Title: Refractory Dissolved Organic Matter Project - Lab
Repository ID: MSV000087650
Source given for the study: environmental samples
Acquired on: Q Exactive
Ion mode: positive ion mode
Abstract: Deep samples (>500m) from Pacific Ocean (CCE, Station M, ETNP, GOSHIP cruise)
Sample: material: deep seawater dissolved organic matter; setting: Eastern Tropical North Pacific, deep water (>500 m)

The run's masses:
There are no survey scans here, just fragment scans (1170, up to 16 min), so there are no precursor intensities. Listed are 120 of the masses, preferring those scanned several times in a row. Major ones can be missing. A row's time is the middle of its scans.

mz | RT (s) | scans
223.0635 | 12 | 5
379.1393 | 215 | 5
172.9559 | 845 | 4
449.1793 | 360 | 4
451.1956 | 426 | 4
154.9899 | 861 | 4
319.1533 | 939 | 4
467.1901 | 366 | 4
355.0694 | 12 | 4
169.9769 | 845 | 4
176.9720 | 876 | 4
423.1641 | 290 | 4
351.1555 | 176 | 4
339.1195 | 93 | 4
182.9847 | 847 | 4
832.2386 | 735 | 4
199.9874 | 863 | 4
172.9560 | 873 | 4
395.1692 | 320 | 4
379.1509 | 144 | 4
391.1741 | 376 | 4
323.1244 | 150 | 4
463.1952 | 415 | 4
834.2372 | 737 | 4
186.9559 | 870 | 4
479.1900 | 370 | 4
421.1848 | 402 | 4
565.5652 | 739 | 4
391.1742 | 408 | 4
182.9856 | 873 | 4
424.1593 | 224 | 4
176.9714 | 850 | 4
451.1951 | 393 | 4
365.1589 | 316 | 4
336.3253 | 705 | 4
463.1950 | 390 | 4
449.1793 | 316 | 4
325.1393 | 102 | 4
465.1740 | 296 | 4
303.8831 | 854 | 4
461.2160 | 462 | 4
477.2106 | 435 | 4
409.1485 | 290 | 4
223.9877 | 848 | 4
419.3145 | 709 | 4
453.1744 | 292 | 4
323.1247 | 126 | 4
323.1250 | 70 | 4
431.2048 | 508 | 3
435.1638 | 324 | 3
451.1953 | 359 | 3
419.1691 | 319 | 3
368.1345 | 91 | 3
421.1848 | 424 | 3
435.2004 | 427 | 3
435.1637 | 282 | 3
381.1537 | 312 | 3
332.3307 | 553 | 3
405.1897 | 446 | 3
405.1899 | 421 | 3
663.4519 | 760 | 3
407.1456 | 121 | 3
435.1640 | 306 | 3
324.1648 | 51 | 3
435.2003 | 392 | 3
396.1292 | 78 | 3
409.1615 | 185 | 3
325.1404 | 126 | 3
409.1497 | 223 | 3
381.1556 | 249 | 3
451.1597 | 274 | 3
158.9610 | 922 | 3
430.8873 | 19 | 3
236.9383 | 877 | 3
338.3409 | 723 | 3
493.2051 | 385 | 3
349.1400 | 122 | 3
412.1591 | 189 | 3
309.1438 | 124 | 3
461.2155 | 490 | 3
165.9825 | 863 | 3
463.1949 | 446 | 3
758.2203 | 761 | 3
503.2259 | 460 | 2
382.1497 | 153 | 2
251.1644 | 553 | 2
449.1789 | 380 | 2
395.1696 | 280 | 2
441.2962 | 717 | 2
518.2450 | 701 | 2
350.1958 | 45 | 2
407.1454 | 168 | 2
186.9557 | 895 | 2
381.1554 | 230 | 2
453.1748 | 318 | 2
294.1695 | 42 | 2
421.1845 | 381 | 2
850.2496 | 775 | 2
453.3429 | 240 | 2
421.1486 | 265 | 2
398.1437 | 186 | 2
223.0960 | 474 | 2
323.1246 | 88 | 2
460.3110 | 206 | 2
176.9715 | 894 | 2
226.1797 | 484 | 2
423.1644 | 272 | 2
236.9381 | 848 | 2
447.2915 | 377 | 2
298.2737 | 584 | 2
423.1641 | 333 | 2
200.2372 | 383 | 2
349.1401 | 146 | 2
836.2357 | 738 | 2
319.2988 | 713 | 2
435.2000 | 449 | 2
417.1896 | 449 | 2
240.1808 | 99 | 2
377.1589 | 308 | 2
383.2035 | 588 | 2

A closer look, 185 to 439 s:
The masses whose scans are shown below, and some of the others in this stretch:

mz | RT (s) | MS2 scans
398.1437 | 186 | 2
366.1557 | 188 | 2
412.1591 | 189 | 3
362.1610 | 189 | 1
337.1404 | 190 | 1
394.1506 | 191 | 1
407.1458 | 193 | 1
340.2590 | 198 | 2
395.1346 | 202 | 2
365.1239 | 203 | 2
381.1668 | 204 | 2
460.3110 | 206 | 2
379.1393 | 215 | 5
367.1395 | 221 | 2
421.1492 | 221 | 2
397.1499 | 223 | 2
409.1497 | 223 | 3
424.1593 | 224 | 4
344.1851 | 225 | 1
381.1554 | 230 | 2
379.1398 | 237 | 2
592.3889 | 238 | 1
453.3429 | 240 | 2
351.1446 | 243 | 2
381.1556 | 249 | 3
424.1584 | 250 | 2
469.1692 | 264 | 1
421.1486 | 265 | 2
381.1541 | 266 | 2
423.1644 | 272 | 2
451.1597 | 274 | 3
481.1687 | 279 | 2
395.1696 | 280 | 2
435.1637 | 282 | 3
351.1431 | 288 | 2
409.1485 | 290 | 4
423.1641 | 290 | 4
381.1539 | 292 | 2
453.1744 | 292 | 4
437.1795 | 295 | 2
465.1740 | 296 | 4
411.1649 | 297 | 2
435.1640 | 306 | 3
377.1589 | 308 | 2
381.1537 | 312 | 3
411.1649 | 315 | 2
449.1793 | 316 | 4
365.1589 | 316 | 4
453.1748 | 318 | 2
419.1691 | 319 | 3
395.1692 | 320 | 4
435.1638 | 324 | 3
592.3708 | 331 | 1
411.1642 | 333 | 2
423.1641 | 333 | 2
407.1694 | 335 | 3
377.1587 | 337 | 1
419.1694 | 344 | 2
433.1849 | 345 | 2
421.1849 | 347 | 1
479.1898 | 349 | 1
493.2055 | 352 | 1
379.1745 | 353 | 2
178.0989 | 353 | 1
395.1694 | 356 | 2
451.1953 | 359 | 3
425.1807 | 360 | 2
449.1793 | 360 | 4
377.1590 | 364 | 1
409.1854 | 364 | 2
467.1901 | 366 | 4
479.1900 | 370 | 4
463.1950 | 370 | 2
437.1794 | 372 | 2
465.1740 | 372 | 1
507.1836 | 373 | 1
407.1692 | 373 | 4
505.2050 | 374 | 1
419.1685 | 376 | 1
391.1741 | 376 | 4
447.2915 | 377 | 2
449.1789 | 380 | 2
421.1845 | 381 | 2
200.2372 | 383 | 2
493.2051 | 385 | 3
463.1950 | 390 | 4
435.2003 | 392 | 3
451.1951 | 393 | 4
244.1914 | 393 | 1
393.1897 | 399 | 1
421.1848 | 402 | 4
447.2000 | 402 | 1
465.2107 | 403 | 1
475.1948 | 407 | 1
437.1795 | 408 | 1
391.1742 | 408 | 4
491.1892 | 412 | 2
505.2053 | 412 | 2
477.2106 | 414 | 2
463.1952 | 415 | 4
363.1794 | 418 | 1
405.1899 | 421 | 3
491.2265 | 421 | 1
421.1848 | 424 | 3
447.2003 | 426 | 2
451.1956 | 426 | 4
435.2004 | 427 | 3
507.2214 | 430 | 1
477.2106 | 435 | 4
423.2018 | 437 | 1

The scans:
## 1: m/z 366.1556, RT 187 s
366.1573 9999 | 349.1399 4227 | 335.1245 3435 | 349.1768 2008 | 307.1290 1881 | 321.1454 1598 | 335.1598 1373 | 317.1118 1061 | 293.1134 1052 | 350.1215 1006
Unknown.

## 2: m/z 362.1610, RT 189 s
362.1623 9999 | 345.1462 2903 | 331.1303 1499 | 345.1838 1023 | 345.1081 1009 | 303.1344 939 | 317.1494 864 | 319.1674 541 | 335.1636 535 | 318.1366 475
Likely metal adduct ion.

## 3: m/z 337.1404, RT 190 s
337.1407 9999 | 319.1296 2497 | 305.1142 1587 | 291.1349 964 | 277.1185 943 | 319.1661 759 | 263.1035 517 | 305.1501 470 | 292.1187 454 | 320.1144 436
Neutral losses: H2O to 319.1296, CH4O to 305.1142, CH2O2 to 291.1349, C2H4O2 to 277.1185.

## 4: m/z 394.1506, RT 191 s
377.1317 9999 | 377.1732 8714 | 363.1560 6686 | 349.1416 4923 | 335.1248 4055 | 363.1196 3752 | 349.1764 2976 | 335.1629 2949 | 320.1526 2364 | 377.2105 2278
Tentative composition C19H24NO8+. This scan alone may not settle the call.

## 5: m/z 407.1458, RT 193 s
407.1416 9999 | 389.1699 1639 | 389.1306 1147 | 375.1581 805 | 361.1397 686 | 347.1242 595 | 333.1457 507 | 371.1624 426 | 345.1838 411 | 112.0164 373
Tentative composition C22H24NaO6+.

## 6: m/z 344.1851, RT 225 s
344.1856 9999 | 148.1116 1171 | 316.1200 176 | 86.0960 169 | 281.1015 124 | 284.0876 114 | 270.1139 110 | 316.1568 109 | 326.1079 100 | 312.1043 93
The ion is C20H26NO4+.
Annotated peaks:
  86.0960 C5H12N+
  148.1116 C10H14N+
  344.1856 C20H26NO4+ (precursor)

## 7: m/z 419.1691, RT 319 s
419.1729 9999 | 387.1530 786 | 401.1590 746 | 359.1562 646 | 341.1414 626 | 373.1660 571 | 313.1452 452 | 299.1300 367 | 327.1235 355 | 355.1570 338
Ranked ion formulas (unconfirmed): C23H26ClF2N2O+ 0.61. The first would be C23H25ClF2N2O as [M+H]+. If C23H26ClF2N2O+: assigned product ions: 401.1590 C23H24ClF2N2+, 359.1562 C22H25ClFO+, 355.1570 C21H24ClN2O+, 341.1414 C20H22ClN2O+, 327.1235 C19H20ClN2O+.

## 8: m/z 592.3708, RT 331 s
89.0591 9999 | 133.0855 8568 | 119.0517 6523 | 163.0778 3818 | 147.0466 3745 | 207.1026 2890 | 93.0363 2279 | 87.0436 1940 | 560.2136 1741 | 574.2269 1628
Small ions: 133.0855 C6H13O3+, 89.0591 C4H9O2+, 87.0436 C4H7O2+. Possible markers: 133.0855 (polyethylene glycol unit), 89.0591 (polyethylene glycol unit).

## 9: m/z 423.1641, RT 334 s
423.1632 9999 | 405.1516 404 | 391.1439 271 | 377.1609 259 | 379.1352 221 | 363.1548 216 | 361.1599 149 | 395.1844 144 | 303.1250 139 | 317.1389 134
Tentative composition C21H27O9+.

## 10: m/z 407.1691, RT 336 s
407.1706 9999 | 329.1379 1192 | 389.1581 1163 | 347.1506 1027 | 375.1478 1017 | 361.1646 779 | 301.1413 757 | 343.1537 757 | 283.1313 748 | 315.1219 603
C21H27O8+; most likely C21H26O8 as [M+H]+. No structure assigned.
Annotated peaks:
  283.1313 C18H19O3+
  301.1413 C18H21O4+
  315.1219 C18H19O5+ (C3H8O3 lost)
  329.1379 C19H21O5+ (C2H6O3 lost)
  343.1537 C20H23O5+ (CH2O2 + H2O lost)
  389.1581 C21H25O7+ (H2O lost)
  407.1706 C21H27O8+ (precursor)

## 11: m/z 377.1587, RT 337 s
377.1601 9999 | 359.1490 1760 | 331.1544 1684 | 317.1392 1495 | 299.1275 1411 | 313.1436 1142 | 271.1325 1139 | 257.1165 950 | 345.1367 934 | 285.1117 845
C20H25O7+; most likely C20H24O7 as [M+H]+. No structure assigned.
Annotated peaks:
  257.1165 C16H17O3+
  271.1325 C17H19O3+
  285.1117 C17H17O4+ (C3H8O3 lost)
  299.1275 C18H19O4+ (C2H6O3 lost)
  377.1601 C20H25O7+ (precursor)

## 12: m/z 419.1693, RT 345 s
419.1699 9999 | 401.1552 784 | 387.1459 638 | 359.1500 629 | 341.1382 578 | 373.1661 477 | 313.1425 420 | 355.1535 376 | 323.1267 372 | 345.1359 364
Tentative composition C22H27O8+.

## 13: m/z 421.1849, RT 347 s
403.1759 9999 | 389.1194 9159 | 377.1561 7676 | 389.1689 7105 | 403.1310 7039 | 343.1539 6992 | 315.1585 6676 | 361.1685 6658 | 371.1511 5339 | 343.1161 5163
Tentative composition C22H29O8+.

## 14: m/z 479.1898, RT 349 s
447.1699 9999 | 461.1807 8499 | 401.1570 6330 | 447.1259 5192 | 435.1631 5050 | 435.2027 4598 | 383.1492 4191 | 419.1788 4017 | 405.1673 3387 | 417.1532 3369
Unassigned.

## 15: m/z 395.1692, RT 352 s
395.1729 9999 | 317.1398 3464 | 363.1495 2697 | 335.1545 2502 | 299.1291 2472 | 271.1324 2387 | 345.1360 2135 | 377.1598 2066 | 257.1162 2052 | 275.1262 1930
Not annotated.

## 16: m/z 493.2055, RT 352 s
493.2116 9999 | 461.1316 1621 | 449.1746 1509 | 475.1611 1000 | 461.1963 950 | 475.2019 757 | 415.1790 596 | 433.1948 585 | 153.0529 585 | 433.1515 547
Tentative composition C25H33O10+. This scan alone may not settle the call.

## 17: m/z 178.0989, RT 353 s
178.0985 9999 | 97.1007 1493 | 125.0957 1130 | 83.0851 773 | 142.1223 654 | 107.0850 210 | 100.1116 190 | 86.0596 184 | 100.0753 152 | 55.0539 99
Tentatively 8-chlorooctanamide, NC(=O)CCCCCCCCl (C8H16ClNO, [M+H]+). Class: Fatty Acyls.
Candidates for C8H16ClNO [M+H]+, with the chance of each:
  0.64 8-chlorooctanamide, NC(=O)CCCCCCCCl
  0.36 none of these
Annotated peaks:
  55.0539 C4H7+
  83.0851 C6H11+ (C2H6ClNO lost)
  86.0596 C4H8NO+ (C4H9Cl lost)
  97.1007 C7H13+ (CH4ClNO lost)
  100.0753 C5H10NO+ (C3H7Cl lost)
  100.1116 C6H14N+ (C2H3ClO lost)
  142.1223 C8H16NO+ (HCl lost)
  178.0985 C8H17ClNO+ (precursor)

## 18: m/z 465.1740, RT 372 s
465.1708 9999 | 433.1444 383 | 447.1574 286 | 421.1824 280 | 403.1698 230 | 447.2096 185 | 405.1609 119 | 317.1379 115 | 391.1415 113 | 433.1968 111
The ion is C23H29O10+. This scan alone may not settle the call.

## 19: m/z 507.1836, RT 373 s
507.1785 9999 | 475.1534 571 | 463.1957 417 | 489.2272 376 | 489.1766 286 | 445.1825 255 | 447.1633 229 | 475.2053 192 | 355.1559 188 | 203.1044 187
Unknown.

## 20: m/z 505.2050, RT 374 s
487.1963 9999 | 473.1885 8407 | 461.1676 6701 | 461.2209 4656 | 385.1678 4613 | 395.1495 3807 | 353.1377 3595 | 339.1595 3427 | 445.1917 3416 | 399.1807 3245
Tentative composition C26H33O10+. This scan alone may not settle the call.

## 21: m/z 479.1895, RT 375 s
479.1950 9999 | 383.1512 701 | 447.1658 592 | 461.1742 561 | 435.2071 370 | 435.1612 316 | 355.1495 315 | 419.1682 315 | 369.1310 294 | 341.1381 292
Neutral losses: C2H4O2 to 419.1682.

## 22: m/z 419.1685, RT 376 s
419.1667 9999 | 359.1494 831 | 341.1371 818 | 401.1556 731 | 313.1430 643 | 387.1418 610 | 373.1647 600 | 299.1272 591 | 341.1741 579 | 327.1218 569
Tentative composition C22H27O8+.
Annotated peaks:
  299.1272 C18H19O4+
  313.1430 C19H21O4+
  327.1218 C19H19O5+ (C3H8O3 lost)
  341.1371 C20H21O5+ (C2H6O3 lost)
  341.1741 C21H25O4+ (CH2O4 lost)
  387.1418 C21H23O7+ (CH4O lost)
  419.1667 C22H27O8+ (precursor)

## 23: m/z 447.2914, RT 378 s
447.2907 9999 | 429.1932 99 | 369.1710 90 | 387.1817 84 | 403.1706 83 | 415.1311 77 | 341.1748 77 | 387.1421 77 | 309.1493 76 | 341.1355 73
The ion is C21H44NaO8+. This ion alone may not settle the call.

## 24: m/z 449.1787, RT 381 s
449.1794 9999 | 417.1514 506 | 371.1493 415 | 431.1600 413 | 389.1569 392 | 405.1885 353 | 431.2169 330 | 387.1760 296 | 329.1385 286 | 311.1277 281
The ion is C23H29O9+. This scan alone may not settle the call.

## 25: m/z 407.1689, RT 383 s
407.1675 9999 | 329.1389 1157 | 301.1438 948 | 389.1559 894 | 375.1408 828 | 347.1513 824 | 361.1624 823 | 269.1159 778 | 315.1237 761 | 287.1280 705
The ion is C21H27O8+. This scan alone may not settle the call.

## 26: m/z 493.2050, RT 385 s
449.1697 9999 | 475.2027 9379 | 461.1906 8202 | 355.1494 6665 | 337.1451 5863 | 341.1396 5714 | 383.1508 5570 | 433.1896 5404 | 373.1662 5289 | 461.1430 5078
Tentative composition C25H33O10+. This scan alone may not settle the call.

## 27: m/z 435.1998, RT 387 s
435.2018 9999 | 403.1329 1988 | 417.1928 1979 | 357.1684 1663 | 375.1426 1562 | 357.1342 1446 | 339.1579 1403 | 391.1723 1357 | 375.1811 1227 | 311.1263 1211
C23H31O8+; most likely C23H30O8 as [M+H]+. No structure assigned.

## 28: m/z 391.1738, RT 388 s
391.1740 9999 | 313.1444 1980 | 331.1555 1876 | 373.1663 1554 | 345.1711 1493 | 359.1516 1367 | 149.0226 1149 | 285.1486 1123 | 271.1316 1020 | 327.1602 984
The ion is C21H27O7+. This scan alone may not settle the call.

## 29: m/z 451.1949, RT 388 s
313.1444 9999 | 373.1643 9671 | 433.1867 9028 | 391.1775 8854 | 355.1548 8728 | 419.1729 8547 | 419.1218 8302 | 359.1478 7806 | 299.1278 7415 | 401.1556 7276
C23H31O9+; most likely C23H30O9 as [M+H]+. No structure assigned.

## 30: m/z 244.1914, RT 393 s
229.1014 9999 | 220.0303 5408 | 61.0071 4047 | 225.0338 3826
The ion is C13H26NO3+. This scan alone may not settle the call.

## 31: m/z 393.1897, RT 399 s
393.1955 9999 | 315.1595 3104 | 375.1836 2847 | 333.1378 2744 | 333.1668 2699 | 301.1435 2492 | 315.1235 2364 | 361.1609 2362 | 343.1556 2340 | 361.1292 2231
The ion is C21H29O7+. This scan alone may not settle the call.

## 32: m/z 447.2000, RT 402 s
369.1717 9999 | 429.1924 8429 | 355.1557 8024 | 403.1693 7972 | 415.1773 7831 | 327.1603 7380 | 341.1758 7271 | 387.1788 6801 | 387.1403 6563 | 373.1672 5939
The ion is C24H31O8+. This scan alone may not settle the call.

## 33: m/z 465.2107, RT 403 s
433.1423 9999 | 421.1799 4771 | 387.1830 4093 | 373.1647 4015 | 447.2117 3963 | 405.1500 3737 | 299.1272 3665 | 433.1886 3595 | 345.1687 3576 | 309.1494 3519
Tentative composition C24H33O9+.
Annotated peaks:
  299.1272 C18H19O4+
  345.1687 C20H25O5+

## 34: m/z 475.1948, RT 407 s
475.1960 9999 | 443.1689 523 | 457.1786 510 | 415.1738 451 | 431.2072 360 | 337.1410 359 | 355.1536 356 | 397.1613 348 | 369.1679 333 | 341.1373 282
Tentative composition C25H31O9+. This scan alone may not settle the call.
Annotated peaks:
  337.1410 C21H21O4+
  341.1373 C20H21O5+
  355.1536 C21H23O5+
  369.1679 C22H25O5+
  397.1613 C23H25O6+ (C2H6O3 lost)
  415.1738 C23H27O7+ (C2H4O2 lost)
  443.1689 C24H27O8+ (CH4O lost)
  475.1960 C25H31O9+ (precursor)

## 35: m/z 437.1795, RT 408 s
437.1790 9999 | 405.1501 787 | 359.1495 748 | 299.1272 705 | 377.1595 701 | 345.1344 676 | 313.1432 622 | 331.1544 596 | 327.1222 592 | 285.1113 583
Tentative composition C22H29O9+.
Annotated peaks:
  285.1113 C17H17O4+
  299.1272 C18H19O4+
  313.1432 C19H21O4+
  327.1222 C19H19O5+
  437.1790 C22H29O9+ (precursor)

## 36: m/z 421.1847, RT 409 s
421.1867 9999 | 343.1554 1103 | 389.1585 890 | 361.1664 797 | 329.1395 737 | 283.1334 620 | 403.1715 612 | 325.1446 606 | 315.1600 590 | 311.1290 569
Neutral losses: CH4O to 389.1585.

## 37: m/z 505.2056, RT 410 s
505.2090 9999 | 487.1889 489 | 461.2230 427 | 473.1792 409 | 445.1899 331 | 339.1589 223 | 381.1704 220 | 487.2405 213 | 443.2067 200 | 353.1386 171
Neutral losses: CH4O to 473.1792.

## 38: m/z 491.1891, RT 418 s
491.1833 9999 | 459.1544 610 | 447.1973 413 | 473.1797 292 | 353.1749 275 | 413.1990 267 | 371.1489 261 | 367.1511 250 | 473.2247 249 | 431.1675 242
Neutral losses: CO2 to 447.1973, C2H4O2 to 431.1675.

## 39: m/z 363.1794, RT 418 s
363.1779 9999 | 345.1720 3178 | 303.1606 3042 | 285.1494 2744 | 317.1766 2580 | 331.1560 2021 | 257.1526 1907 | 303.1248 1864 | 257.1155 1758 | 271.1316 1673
The ion is C20H27O6+. This scan alone may not settle the call.

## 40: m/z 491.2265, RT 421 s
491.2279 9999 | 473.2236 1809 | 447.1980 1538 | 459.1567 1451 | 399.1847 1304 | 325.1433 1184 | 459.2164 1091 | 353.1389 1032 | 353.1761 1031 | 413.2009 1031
Tentative composition C26H35O9+. This scan alone may not settle the call.

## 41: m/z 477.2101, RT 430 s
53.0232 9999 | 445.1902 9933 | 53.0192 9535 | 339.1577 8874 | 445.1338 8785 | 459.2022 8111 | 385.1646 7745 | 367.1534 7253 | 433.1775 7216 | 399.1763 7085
The ion is C25H33O9+. This scan alone may not settle the call.
Annotated peaks:
  339.1577 C21H23O4+
  367.1534 C22H23O5+

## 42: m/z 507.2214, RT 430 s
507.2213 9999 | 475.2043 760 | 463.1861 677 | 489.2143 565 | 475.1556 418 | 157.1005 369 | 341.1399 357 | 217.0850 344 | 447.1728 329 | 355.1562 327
Tentative composition C26H35O10+.

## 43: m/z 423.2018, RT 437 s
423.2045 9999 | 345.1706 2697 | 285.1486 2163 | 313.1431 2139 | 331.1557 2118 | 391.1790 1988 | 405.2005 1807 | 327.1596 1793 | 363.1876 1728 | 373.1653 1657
Tentative composition C22H31O8+. This ion alone may not settle the call.

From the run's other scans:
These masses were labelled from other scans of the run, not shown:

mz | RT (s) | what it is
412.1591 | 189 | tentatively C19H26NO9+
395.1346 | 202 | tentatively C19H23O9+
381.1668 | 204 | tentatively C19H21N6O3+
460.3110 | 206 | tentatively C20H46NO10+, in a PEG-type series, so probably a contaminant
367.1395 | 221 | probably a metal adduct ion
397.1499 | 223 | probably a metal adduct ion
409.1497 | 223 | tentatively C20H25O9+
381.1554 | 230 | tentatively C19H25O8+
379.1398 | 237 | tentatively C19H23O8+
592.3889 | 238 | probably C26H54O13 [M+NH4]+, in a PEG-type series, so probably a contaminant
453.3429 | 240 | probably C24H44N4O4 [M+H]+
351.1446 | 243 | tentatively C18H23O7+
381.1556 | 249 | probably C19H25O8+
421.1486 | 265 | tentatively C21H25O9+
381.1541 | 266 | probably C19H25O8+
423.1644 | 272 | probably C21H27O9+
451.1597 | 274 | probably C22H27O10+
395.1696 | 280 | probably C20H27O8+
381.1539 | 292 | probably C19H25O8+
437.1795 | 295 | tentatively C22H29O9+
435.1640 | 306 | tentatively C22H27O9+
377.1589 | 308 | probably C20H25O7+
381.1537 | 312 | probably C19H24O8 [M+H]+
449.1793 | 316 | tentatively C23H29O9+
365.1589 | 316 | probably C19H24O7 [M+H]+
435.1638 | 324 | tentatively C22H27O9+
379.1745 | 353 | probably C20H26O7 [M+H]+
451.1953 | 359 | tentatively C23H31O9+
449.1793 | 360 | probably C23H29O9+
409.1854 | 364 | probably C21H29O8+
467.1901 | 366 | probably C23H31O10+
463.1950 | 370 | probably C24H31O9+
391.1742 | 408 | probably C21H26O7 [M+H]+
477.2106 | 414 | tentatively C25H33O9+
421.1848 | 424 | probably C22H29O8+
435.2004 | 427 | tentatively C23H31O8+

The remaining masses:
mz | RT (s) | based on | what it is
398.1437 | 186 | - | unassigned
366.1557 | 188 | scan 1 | unassigned
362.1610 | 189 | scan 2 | probably a metal adduct ion
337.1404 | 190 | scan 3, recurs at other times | unassigned (perhaps background, or a peak's tail)
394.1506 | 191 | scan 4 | tentatively C19H24NO8+
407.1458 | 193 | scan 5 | tentatively C22H24NaO6+
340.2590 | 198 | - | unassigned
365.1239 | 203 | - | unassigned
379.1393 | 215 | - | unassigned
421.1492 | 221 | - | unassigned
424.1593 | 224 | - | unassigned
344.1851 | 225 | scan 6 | C20H26NO4+
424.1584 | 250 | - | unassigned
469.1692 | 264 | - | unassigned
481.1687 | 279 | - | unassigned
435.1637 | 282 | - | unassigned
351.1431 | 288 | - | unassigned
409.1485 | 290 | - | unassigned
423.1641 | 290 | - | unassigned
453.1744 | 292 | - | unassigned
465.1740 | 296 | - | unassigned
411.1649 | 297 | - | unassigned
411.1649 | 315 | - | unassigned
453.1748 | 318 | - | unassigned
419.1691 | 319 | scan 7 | unassigned
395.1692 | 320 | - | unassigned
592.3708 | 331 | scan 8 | unassigned
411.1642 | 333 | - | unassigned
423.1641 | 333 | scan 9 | tentatively C21H27O9+
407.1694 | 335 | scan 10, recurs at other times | probably C21H26O8 [M+H]+ (perhaps background, or a peak's tail)
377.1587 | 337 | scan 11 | probably C20H24O7 [M+H]+
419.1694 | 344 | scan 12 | tentatively C22H27O8+
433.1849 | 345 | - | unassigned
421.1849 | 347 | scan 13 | tentatively C22H29O8+
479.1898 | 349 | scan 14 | unassigned
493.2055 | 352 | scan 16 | tentatively C25H33O10+
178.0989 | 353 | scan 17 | tentatively 8-chlorooctanamide, C8H16ClNO [M+H]+
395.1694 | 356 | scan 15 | unassigned
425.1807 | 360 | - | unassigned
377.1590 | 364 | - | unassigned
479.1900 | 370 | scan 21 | unassigned
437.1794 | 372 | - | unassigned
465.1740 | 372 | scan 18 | probably C23H29O10+
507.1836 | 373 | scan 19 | unassigned
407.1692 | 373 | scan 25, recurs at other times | probably C21H27O8+ (perhaps background, or a peak's tail)
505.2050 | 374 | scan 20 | tentatively C26H33O10+
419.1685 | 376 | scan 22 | tentatively C22H27O8+
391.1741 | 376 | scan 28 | probably C21H27O7+
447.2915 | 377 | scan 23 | probably C21H44NaO8+
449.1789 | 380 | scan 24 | probably C23H29O9+
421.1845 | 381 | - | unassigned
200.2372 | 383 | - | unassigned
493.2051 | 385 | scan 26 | tentatively C25H33O10+
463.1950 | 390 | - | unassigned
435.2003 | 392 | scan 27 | probably C23H30O8 [M+H]+
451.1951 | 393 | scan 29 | probably C23H30O9 [M+H]+
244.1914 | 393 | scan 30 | probably C13H26NO3+
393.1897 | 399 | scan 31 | probably C21H29O7+
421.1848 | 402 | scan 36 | unassigned
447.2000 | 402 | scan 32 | probably C24H31O8+
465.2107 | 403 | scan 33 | tentatively C24H33O9+
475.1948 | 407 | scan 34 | tentatively C25H31O9+
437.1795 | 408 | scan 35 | tentatively C22H29O9+
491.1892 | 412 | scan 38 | unassigned
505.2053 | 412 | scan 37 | unassigned
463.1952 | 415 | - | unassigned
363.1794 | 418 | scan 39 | probably C20H27O6+
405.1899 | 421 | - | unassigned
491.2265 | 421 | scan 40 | tentatively C26H35O9+
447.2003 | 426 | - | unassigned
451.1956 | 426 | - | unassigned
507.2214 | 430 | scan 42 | tentatively C26H35O10+
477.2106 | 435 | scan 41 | probably C25H33O9+
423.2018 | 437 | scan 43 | tentatively C22H31O8+